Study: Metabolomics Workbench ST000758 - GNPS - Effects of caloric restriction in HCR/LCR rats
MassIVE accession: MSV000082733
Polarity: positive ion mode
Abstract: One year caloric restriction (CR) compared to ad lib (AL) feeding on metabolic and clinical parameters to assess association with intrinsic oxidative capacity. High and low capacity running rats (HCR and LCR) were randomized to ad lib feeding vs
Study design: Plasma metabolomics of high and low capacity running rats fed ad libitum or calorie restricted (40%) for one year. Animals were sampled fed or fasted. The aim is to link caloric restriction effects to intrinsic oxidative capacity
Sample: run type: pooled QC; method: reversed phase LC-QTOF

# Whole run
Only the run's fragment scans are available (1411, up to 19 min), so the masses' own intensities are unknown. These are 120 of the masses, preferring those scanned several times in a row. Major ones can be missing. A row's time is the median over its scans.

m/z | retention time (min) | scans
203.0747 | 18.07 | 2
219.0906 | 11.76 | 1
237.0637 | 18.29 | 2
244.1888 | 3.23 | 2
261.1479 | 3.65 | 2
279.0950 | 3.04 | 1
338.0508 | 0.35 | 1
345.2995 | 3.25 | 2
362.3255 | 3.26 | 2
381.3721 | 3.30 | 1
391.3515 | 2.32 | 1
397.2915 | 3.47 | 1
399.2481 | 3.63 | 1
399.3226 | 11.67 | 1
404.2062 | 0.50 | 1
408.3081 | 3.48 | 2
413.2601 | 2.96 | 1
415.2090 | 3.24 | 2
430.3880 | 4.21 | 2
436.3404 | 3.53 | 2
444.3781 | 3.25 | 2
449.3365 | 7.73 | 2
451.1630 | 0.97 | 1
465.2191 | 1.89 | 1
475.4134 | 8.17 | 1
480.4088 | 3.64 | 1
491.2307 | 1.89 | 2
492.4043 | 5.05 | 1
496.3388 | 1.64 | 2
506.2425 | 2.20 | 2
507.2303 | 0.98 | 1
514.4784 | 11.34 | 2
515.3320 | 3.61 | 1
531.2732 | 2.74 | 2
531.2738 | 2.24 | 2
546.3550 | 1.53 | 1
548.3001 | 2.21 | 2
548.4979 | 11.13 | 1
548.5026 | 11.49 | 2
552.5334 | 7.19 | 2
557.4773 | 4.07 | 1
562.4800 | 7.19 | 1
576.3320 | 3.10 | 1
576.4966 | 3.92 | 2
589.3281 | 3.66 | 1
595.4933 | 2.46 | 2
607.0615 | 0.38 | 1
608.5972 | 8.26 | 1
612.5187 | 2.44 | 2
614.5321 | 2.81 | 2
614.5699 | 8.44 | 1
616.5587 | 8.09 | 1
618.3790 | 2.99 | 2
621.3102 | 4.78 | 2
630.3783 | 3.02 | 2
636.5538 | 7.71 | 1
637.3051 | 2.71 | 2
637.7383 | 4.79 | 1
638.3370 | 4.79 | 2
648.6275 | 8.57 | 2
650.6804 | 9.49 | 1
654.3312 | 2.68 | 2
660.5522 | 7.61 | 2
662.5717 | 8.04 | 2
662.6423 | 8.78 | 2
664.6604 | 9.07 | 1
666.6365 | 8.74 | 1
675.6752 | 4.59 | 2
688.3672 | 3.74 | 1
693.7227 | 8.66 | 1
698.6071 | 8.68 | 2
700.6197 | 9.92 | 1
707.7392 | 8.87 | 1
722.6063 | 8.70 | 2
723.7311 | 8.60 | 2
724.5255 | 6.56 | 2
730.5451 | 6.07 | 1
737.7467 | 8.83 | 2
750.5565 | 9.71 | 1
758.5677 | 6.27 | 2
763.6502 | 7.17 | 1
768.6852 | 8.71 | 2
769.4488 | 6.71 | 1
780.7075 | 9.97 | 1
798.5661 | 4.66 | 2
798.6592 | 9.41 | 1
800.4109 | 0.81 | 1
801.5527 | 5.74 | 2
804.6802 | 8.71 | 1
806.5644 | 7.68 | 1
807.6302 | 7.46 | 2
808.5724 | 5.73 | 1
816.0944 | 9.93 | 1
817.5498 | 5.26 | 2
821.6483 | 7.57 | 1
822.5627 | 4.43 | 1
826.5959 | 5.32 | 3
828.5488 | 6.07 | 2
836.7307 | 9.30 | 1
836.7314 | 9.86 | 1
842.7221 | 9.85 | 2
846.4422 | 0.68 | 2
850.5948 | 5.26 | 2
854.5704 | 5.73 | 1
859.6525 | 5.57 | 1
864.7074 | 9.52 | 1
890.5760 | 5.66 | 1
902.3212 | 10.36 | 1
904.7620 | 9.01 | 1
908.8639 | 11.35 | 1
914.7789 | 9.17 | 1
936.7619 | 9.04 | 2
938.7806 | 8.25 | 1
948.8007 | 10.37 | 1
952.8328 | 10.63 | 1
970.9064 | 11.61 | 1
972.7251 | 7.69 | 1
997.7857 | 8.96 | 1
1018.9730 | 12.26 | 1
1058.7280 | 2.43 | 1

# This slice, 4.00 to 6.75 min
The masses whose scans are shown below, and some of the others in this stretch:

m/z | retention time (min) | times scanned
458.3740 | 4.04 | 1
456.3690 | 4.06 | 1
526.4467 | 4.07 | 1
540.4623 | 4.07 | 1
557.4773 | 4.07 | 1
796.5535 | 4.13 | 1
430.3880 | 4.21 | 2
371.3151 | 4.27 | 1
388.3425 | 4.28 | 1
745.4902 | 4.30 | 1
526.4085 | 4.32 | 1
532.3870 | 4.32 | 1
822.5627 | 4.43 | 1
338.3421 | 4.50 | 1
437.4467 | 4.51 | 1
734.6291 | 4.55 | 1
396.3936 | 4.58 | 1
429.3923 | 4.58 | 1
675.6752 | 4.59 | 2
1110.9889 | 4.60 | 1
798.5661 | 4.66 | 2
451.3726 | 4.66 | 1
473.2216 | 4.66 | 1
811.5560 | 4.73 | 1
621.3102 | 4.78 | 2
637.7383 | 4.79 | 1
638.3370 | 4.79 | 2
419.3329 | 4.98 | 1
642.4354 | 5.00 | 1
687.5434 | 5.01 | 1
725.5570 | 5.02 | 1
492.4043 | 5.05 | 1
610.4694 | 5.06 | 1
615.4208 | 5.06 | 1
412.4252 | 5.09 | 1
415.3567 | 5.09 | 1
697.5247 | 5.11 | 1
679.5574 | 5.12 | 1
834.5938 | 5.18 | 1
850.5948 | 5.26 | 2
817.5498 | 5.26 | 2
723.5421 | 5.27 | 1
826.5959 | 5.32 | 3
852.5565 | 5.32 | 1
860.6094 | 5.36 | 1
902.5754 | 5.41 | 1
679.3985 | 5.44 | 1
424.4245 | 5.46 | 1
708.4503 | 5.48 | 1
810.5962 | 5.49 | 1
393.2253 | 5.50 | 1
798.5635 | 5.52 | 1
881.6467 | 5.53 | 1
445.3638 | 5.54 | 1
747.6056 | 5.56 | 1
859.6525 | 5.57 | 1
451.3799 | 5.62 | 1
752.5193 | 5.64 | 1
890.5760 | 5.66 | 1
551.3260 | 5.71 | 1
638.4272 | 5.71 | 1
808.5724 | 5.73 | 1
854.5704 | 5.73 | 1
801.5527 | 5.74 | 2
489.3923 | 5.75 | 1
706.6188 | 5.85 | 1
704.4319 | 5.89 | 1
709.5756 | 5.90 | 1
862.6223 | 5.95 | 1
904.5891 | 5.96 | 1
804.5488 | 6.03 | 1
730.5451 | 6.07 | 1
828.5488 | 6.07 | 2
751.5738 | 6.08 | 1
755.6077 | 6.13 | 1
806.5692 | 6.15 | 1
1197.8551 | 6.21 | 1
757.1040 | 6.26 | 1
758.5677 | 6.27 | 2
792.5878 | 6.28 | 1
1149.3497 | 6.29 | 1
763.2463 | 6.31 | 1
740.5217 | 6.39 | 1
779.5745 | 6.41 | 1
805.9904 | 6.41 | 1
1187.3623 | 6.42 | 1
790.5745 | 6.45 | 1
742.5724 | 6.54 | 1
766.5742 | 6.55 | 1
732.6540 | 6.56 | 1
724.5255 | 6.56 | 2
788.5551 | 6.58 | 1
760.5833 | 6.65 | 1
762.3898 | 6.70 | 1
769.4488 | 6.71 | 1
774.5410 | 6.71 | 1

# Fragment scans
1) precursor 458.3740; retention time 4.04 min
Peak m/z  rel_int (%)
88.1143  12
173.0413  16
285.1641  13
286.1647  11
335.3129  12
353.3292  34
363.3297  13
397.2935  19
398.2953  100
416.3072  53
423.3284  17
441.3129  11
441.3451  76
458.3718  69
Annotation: Best ion formula, uncertain: C26H50NO5+. What was isolated is the M+2 isotope of that ion.

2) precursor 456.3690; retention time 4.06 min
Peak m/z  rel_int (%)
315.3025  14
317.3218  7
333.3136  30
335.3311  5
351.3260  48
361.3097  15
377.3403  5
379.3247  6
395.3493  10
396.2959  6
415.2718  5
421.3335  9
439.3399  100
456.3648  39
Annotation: Composition C26H50NO5+; not identified further.
Annotated peaks:
m/z 456.3648 precursor
m/z 439.3399 C26H47O5+ (NH3 lost)
m/z 421.3335 C26H45O4+ (H2O + NH3 lost)
m/z 377.3403 C25H45O2+ (CH5NO3 lost)
m/z 361.3097 C24H41O2+
m/z 351.3260 C23H43O2+
m/z 335.3311 C23H43O+
m/z 333.3136 C23H41O+
m/z 317.3218 C23H41+

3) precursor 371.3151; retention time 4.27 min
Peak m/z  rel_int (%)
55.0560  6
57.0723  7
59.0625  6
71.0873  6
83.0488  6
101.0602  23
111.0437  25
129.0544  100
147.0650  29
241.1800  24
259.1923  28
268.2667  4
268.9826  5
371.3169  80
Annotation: C22H42O4, seen as [M+H]+. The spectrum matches Di(2-ethylhexyl) adipate, CCCCC(CC)COC(=O)CCCCC(=O)OCC(CC)CCCC (MSI level 2). No standard was run, so an isomer is possible. Class: Lipids and lipid-like molecules > Fatty Acyls.
Annotated peaks:
m/z 371.3169 precursor
m/z 241.1800 C14H25O3+ (piece *C(=O)CCCCC(=O)OCC(CC)CCCC)
m/z 147.0650 C6H11O4+
m/z 129.0544 C6H9O3+
m/z 111.0437 C6H7O2+
m/z 101.0602 C5H9O2+
m/z 83.0488 C5H7O+

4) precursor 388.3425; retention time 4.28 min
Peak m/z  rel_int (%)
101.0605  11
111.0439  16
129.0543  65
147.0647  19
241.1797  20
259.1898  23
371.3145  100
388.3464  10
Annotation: Appears at about the same time as scan 3, and the two masses fit one molecule, C22H42O4, as [M+H]+ there and [M+NH4]+ here. That would make the ion C22H46NO4+.
Annotated peaks:
m/z 388.3464 precursor
m/z 371.3145 C22H43O4+ (NH3 lost)
m/z 259.1898 C14H27O4+
m/z 147.0647 C6H11O4+
m/z 129.0543 C6H9O3+
m/z 111.0439 C6H7O2+
m/z 101.0605 C5H9O2+

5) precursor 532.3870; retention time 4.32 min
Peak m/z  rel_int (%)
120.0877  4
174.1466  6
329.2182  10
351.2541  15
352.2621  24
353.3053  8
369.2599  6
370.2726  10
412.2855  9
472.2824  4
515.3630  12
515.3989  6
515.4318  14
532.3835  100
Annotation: Mass differences fit NH3 to 515.3630. No confident formula. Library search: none.

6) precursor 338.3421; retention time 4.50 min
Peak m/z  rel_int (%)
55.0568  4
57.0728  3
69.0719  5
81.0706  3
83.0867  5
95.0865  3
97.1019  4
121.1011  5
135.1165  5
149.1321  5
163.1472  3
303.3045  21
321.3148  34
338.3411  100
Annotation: Lipid FA 22:1 amide (C22H43NO, [M+H]+), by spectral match. Double-bond position and branching are not determined. Compound class: fatty acid amide.
Annotated peaks:
m/z 338.3411 precursor
m/z 321.3148 C22H41O+ (NH3 lost)
m/z 303.3045 C22H39+ (H2O + NH3 lost)
m/z 163.1472 C12H19+
m/z 149.1321 C11H17+
m/z 135.1165 C10H15+
m/z 121.1011 C9H13+
m/z 97.1019 C7H13+
m/z 95.0865 C7H11+
m/z 81.0706 C6H9+

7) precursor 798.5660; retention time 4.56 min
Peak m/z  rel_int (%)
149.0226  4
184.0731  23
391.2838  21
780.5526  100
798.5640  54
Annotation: Ion C44H81NO9P+, likely [M+H]+ of C44H80NO9P; structure open. Likely class: Glycerophospholipids.
Annotated peaks:
m/z 798.5640 precursor
m/z 780.5526 C44H79NO8P+ (H2O lost)
m/z 391.2838 C24H39O4+
m/z 184.0731 C5H15NO4P+
m/z 149.0226 C8H5O3+

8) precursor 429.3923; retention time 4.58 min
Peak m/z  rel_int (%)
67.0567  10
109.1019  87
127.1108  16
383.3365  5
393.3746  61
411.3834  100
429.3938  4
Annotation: Ion C26H53O4+, likely [M+H]+ of C26H52O4; structure open. Likely class: Fatty Acyls.
Annotated peaks:
m/z 429.3938 precursor
m/z 411.3834 C26H51O3+ (H2O lost)
m/z 393.3746 C26H49O2+ (2 H2O lost)
m/z 127.1108 C8H15O+
m/z 109.1019 C8H13+

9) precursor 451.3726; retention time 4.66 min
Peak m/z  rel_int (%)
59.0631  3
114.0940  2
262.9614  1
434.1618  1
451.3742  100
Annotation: Elutes with scan 8, and the two masses fit one molecule, C26H52O4, as [M+H]+ there and [M+Na]+ here. That would make the ion C26H52NaO4+.

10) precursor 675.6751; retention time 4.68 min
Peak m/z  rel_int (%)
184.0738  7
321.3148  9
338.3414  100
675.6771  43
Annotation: Composition C44H87N2O2+; not identified further. Likely class: Fatty Acyls.
Annotated peaks:
m/z 675.6771 precursor
m/z 338.3414 C22H44NO+
m/z 321.3148 C22H41O+

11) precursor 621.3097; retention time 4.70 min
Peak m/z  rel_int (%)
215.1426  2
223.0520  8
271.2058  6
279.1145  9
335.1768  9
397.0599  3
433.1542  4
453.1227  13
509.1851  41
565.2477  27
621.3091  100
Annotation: Ion C33H51O7P2+, likely [M+H]+ of C33H50O7P2; structure open. Likely class: Benzene and substituted derivatives.
Annotated peaks:
m/z 621.3091 precursor
m/z 565.2477 C29H43O7P2+ (C4H8 lost)
m/z 509.1851 C25H35O7P2+
m/z 453.1227 C21H27O7P2+
m/z 433.1542 C19H31O7P2+
m/z 397.0599 C17H19O7P2+
m/z 279.1145 C15H20O3P+
m/z 271.2058 C19H27O+
m/z 223.0520 C11H12O3P+
m/z 215.1426 C15H19O+

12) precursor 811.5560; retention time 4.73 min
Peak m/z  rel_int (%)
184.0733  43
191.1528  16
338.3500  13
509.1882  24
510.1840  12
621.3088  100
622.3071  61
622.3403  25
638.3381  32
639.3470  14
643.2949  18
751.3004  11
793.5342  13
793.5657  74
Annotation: Best ion formula, uncertain: C44H80N2O9P+.

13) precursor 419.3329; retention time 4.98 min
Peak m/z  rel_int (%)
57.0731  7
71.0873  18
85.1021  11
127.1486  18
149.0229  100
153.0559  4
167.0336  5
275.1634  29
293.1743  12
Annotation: Small ions: 127.1486 C9H19+, 85.1021 C6H13+. No confident formula. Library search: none.

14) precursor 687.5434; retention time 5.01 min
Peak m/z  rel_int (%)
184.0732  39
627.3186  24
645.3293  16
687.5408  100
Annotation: [M+H]+ of SM 33:2;O2, C38H75N2O6P (rule-based lipid annotation).
Annotated peaks:
m/z 687.5408 precursor
m/z 184.0732 C5H15NO4P+

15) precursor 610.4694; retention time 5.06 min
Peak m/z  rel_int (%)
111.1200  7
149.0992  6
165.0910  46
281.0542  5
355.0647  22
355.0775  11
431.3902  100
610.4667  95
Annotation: Tentatively Cc1c(C)c2c(c(C)c1OC1OC(CO)C(O)C(O)C1O)CCC(C)(CCCC(C)CCCC(C)CCCC(C)C)O2 or a related isomer (C35H60O7, [M+NH4]+). Likely class: Prenol lipids.
Annotated peaks:
m/z 610.4667 precursor
m/z 431.3902 C29H51O2+
m/z 165.0910 C10H13O2+

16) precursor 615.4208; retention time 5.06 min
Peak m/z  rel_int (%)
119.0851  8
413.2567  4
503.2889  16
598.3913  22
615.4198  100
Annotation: Appears at about the same time as scan 15, and the two masses fit one molecule, C35H60O7, as [M+NH4]+ there and [M+Na]+ here. The ion is then C35H60NaO7+.

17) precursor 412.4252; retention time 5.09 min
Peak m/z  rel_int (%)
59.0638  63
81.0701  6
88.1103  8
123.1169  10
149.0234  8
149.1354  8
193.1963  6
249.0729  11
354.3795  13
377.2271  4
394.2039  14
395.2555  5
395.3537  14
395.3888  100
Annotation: Small ions: 123.1169 C9H15+, 81.0701 C6H9+. No confident formula. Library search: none.

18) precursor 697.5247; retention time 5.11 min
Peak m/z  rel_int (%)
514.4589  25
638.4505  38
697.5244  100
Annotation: Lipid SM 32:1;O2 (C37H75N2O6P, [M+Na]+); chains and positions are not fixed.
Annotated peaks:
m/z 697.5244 precursor
m/z 638.4505 C34H66NNaO6P+ (C3H9N lost)

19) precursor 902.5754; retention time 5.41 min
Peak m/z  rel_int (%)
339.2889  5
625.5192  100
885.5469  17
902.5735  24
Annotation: Ion C47H85NO13P+, likely [M+NH4]+ of C47H81O13P; structure open. Likely class: Glycerophospholipids.
Annotated peaks:
m/z 902.5735 precursor
m/z 885.5469 C47H82O13P+ (NH3 lost)
m/z 339.2889 C21H39O3+

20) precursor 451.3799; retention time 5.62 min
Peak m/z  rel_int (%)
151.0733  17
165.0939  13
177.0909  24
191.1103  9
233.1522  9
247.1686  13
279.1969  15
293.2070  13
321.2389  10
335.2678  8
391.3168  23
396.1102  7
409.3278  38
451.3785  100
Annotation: No confident formula. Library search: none.

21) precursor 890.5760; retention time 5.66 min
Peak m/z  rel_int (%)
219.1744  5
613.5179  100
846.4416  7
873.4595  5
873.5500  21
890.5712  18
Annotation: [M+NH4]+ of PI 37:4, C46H81O13P (rule-based lipid annotation). Sum composition; the individual chains are not resolved.
Annotated peaks:
m/z 890.5712 precursor
m/z 873.5500 C46H82O13P+ (NH3 lost)
m/z 613.5179 C40H69O4+
m/z 219.1744 C15H23O+

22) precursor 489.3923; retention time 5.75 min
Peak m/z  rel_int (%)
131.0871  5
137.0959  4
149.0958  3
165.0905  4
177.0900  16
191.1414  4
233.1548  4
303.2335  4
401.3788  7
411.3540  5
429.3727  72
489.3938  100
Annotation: Composition C31H53O4+; not identified further.
Annotated peaks:
m/z 489.3938 precursor
m/z 429.3727 C29H49O2+ (C2H4O2 lost)
m/z 401.3788 C28H49O+ (C3H4O3 lost)
m/z 303.2335 C20H31O2+
m/z 233.1548 C15H21O2+
m/z 177.0900 C11H13O2+
m/z 165.0905 C10H13O2+
m/z 149.0958 C10H13O+
m/z 137.0959 C9H13O+

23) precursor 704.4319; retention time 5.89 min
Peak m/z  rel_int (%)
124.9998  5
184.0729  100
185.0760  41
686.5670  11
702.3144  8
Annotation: Best ion formula, uncertain: C39H63NO8P+.
Annotated peaks:
m/z 184.0729 C5H15NO4P+
m/z 124.9998 C2H6O4P+

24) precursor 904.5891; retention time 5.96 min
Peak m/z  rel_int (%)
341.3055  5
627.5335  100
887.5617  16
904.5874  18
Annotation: Ion C47H87NO13P+, likely [M+NH4]+ of C47H83O13P; structure open. Likely class: Glycerophospholipids.
Annotated peaks:
m/z 904.5874 precursor
m/z 887.5617 C47H84O13P+ (NH3 lost)
m/z 627.5335 C41H71O4+
m/z 341.3055 C21H41O3+

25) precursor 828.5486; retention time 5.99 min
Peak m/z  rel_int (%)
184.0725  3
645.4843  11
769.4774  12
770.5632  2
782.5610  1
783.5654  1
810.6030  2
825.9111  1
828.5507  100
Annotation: Ion C46H80NNaO8P+, likely [M+Na]+ of C46H80NO8P; structure open. Likely class: Glycerophospholipids.
Annotated peaks:
m/z 828.5507 precursor
m/z 769.4774 C43H71NaO8P+ (C3H9N lost)

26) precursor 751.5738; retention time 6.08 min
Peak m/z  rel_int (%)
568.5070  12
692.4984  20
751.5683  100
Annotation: Ion C41H81N2NaO6P+, likely [M+Na]+ of C41H81N2O6P; structure open. Likely class: Sphingolipids.
Annotated peaks:
m/z 751.5683 precursor
m/z 692.4984 C38H72NNaO6P+ (C3H9N lost)

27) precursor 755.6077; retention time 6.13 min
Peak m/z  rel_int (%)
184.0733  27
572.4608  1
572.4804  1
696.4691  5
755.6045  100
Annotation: Ion C43H84N2O6P+, likely [M+H]+ of C43H83N2O6P; structure open. Likely class: Sphingolipids.
Annotated peaks:
m/z 755.6045 precursor
m/z 572.4804 C33H67NO4P+
m/z 184.0733 C5H15NO4P+

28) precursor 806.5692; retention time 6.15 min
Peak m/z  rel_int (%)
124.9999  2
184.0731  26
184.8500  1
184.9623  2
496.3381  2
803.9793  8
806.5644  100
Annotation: Comes out with scan 25, and together they fit one molecule, C46H80NO8P, as [M+Na]+ there and [M+H]+ here. Level 3: PC 38:6 | C46H80NO8P | [M+H]+. Sum composition; the individual chains are not resolved.
Annotated peaks:
m/z 806.5644 precursor
m/z 496.3381 C24H51NO7P+
m/z 184.0731 C5H15NO4P+
m/z 124.9999 C2H6O4P+

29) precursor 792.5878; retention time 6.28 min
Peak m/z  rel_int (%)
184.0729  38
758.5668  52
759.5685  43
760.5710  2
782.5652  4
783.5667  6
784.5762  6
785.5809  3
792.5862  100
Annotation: ether phosphatidylcholine; PC O-38:6; C46H82NO7P; [M+H]+.
Annotated peaks:
m/z 792.5862 precursor
m/z 184.0729 C5H15NO4P+

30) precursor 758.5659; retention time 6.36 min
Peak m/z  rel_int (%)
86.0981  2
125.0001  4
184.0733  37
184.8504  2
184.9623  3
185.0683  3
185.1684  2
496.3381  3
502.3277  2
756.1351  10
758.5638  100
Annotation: Level 3: PC 34:2 | C42H80NO8P | [M+H]+. Sum composition; the individual chains are not resolved.
Annotated peaks:
m/z 758.5638 precursor
m/z 502.3277 C26H49NO6P+
m/z 496.3381 C24H51NO7P+
m/z 184.0733 C5H15NO4P+
m/z 125.0001 C2H6O4P+

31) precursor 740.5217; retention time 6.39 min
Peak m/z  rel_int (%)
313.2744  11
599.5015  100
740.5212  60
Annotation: Composition C41H75NO8P+; not identified further. Likely class: Glycerophospholipids.
Annotated peaks:
m/z 740.5212 precursor
m/z 599.5015 C39H67O4+
m/z 313.2744 C19H37O3+

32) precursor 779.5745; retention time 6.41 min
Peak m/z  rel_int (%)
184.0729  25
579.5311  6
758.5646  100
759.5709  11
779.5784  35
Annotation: Best ion formula, uncertain: C45H81NO7P+. What was isolated is the M+1 isotope of that ion.

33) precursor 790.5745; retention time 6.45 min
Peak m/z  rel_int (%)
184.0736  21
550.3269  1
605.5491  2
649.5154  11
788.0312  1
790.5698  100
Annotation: [M+H]+ of PC O-38:7, C46H80NO7P (rule-based lipid annotation).
Annotated peaks:
m/z 790.5698 precursor
m/z 605.5491 C39H73O4+
m/z 550.3269 C30H49NO6P+
m/z 184.0736 C5H15NO4P+

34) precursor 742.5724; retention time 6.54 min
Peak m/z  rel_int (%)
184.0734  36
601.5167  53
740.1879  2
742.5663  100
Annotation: Lipid: PC O-34:3 (C42H80NO7P, [M+H]+). Sum composition; the individual chains are not resolved.
Annotated peaks:
m/z 742.5663 precursor
m/z 601.5167 C39H69O4+
m/z 184.0734 C5H15NO4P+

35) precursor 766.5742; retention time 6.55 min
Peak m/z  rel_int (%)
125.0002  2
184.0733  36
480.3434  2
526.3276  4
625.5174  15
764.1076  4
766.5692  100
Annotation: Lipid: PC O-36:5 (C44H80NO7P, [M+H]+). Sum composition; the individual chains are not resolved.
Annotated peaks:
m/z 766.5692 precursor
m/z 526.3276 C28H49NO6P+
m/z 480.3434 C24H51NO6P+
m/z 184.0733 C5H15NO4P+
m/z 125.0002 C2H6O4P+

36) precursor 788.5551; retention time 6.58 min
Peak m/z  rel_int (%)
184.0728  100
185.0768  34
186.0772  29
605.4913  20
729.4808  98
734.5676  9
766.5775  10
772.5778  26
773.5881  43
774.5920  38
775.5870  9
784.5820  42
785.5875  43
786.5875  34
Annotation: Comes out with scan 35, and together they fit one molecule, C44H80NO7P, as [M+H]+ there and [M+Na]+ here. So this ion is probably C44H80NNaO7P+.

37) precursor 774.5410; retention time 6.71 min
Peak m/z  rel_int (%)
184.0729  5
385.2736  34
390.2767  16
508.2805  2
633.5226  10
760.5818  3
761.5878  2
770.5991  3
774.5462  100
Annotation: Composition C45H77NO7P+; not identified further. Likely class: Glycerophospholipids.
Annotated peaks:
m/z 774.5462 precursor
m/z 508.2805 C27H43NO6P+
m/z 390.2767 C20H41NO4P+
m/z 184.0729 C5H15NO4P+

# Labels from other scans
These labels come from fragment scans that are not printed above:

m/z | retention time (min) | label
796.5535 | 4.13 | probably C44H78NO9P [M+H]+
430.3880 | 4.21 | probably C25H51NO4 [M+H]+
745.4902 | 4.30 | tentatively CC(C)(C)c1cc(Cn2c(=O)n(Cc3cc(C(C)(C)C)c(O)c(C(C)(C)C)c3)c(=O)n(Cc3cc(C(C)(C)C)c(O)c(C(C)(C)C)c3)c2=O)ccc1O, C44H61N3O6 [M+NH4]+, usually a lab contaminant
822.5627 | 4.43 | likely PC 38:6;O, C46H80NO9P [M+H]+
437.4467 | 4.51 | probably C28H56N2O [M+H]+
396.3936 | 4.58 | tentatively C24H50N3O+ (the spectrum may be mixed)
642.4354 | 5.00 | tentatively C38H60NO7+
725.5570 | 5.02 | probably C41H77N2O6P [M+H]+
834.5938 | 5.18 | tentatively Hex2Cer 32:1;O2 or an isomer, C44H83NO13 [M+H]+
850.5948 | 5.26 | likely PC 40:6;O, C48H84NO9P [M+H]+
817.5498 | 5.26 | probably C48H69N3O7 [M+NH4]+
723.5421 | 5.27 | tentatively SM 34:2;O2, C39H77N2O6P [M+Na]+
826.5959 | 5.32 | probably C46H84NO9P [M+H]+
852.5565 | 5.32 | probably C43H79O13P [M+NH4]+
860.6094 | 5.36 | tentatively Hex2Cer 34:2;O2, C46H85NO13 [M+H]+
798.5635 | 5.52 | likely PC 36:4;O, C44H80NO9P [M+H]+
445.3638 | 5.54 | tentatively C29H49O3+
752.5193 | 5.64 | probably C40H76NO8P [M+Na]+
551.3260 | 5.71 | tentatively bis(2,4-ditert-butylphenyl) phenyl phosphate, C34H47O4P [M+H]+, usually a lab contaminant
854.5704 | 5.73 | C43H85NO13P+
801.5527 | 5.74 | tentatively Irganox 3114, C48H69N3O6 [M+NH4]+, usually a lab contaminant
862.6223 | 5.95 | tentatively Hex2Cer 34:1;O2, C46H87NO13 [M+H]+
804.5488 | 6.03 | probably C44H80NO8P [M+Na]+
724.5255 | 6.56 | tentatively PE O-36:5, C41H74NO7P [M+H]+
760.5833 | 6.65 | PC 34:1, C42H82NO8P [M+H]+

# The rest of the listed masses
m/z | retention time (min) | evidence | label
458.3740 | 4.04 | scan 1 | perhaps an isotope peak of C26H50NO5+
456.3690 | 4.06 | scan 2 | C26H50NO5+
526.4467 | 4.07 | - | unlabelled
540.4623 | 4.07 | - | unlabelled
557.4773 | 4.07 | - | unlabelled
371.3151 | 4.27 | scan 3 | putatively Di(2-ethylhexyl) adipate, C22H42O4 [M+H]+, usually a lab contaminant
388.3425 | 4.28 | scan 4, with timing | probably [M+NH4]+ of the molecule that gives 371.3151 (putatively Di(2-ethylhexyl) adipate), usually a lab contaminant
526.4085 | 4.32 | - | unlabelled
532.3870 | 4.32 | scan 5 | unlabelled
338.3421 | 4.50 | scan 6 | putatively FA 22:1 amide, C22H43NO [M+H]+, usually a lab contaminant
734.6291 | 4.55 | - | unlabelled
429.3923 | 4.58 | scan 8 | probably C26H52O4 [M+H]+
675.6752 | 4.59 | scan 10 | C44H87N2O2+
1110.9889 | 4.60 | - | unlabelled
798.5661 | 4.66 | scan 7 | probably C44H80NO9P [M+H]+
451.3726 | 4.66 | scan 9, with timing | probably [M+Na]+ of the molecule that gives 429.3923 (C26H52O4)
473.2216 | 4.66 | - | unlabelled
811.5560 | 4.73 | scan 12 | tentatively C44H80N2O9P+
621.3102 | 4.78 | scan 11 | probably C33H50O7P2 [M+H]+
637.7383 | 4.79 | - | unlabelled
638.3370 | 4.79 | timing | probably [M+NH4]+ of the molecule that gives 621.3102 (C33H50O7P2)
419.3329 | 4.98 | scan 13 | unlabelled
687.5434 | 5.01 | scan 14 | SM 33:2;O2, C38H75N2O6P [M+H]+
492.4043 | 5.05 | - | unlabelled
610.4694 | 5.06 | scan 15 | tentatively Cc1c(C)c2c(c(C)c1OC1OC(CO)C(O)C(O)C1O)CCC(C)(CCCC(C)CCCC(C)CCCC(C)C)O2 or an isomer, C35H60O7 [M+NH4]+
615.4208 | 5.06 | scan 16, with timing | probably [M+Na]+ of the molecule that gives 610.4694 (C35H60O7)
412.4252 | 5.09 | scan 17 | unlabelled
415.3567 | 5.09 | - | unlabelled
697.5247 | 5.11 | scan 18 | SM 32:1;O2, C37H75N2O6P [M+Na]+
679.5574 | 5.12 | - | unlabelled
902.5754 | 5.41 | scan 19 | probably C47H81O13P [M+NH4]+
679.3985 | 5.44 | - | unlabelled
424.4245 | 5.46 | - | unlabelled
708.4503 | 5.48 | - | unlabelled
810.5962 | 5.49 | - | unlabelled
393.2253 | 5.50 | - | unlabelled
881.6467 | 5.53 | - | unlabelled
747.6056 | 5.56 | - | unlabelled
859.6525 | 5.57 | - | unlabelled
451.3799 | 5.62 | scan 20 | unlabelled
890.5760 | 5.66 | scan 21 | PI 37:4, C46H81O13P [M+NH4]+
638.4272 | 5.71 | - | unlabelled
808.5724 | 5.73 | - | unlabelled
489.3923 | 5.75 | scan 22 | C31H53O4+
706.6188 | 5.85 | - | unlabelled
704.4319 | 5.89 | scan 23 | tentatively C39H63NO8P+
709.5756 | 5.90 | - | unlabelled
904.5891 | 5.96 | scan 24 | probably C47H83O13P [M+NH4]+
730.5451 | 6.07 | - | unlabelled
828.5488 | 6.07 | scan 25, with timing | probably [M+Na]+ of the molecule that gives 806.5692 (PC 38:6)
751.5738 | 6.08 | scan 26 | probably C41H81N2O6P [M+Na]+
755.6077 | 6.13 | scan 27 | probably C43H83N2O6P [M+H]+
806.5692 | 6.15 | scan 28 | PC 38:6, C46H80NO8P [M+H]+
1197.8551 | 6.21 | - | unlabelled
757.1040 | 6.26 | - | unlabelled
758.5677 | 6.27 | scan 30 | PC 34:2, C42H80NO8P [M+H]+
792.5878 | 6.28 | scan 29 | PC O-38:6, C46H82NO7P [M+H]+
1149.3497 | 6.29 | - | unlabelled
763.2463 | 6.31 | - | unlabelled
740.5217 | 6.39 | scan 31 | C41H75NO8P+
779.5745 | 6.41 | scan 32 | perhaps an isotope peak of C45H81NO7P+
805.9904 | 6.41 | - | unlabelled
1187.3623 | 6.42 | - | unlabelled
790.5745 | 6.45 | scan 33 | PC O-38:7, C46H80NO7P [M+H]+
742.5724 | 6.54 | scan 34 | PC O-34:3, C42H80NO7P [M+H]+
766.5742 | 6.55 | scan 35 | PC O-36:5, C44H80NO7P [M+H]+
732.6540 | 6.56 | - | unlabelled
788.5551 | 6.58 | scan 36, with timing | probably [M+Na]+ of the molecule that gives 766.5742 (PC O-36:5)
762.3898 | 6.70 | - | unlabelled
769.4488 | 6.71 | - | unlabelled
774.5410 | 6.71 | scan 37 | C45H77NO7P+

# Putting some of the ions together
- At 4.27 min, 2 masses probably come from one molecule, putatively Di(2-ethylhexyl) adipate (C22H42O4), usually a lab contaminant: 371.3151 [M+H]+ and 388.3425 [M+NH4]+.
- At 4.58 min, 2 masses probably come from one molecule, C26H52O4: 429.3923 [M+H]+ and 451.3726 [M+Na]+.
- At 4.78 min, 2 masses probably come from one molecule, C33H50O7P2: 621.3102 [M+H]+ and 638.3370 [M+NH4]+.
- At 5.06 min, 2 masses probably come from one molecule, tentatively Cc1c(C)c2c(c(C)c1OC1OC(CO)C(O)C(O)C1O)CCC(C)(CCCC(C)CCCC(C)CCCC(C)C)O2 or an isomer (C35H60O7): 610.4694 [M+NH4]+ and 615.4208 [M+Na]+.
- At 6.15 min, 2 masses probably come from one molecule, PC 38:6 (C46H80NO8P): 806.5692 [M+H]+ and 828.5488 [M+Na]+.
- At 6.55 min, 2 masses probably come from one molecule, PC O-36:5 (C44H80NO7P): 766.5742 [M+H]+ and 788.5551 [M+Na]+.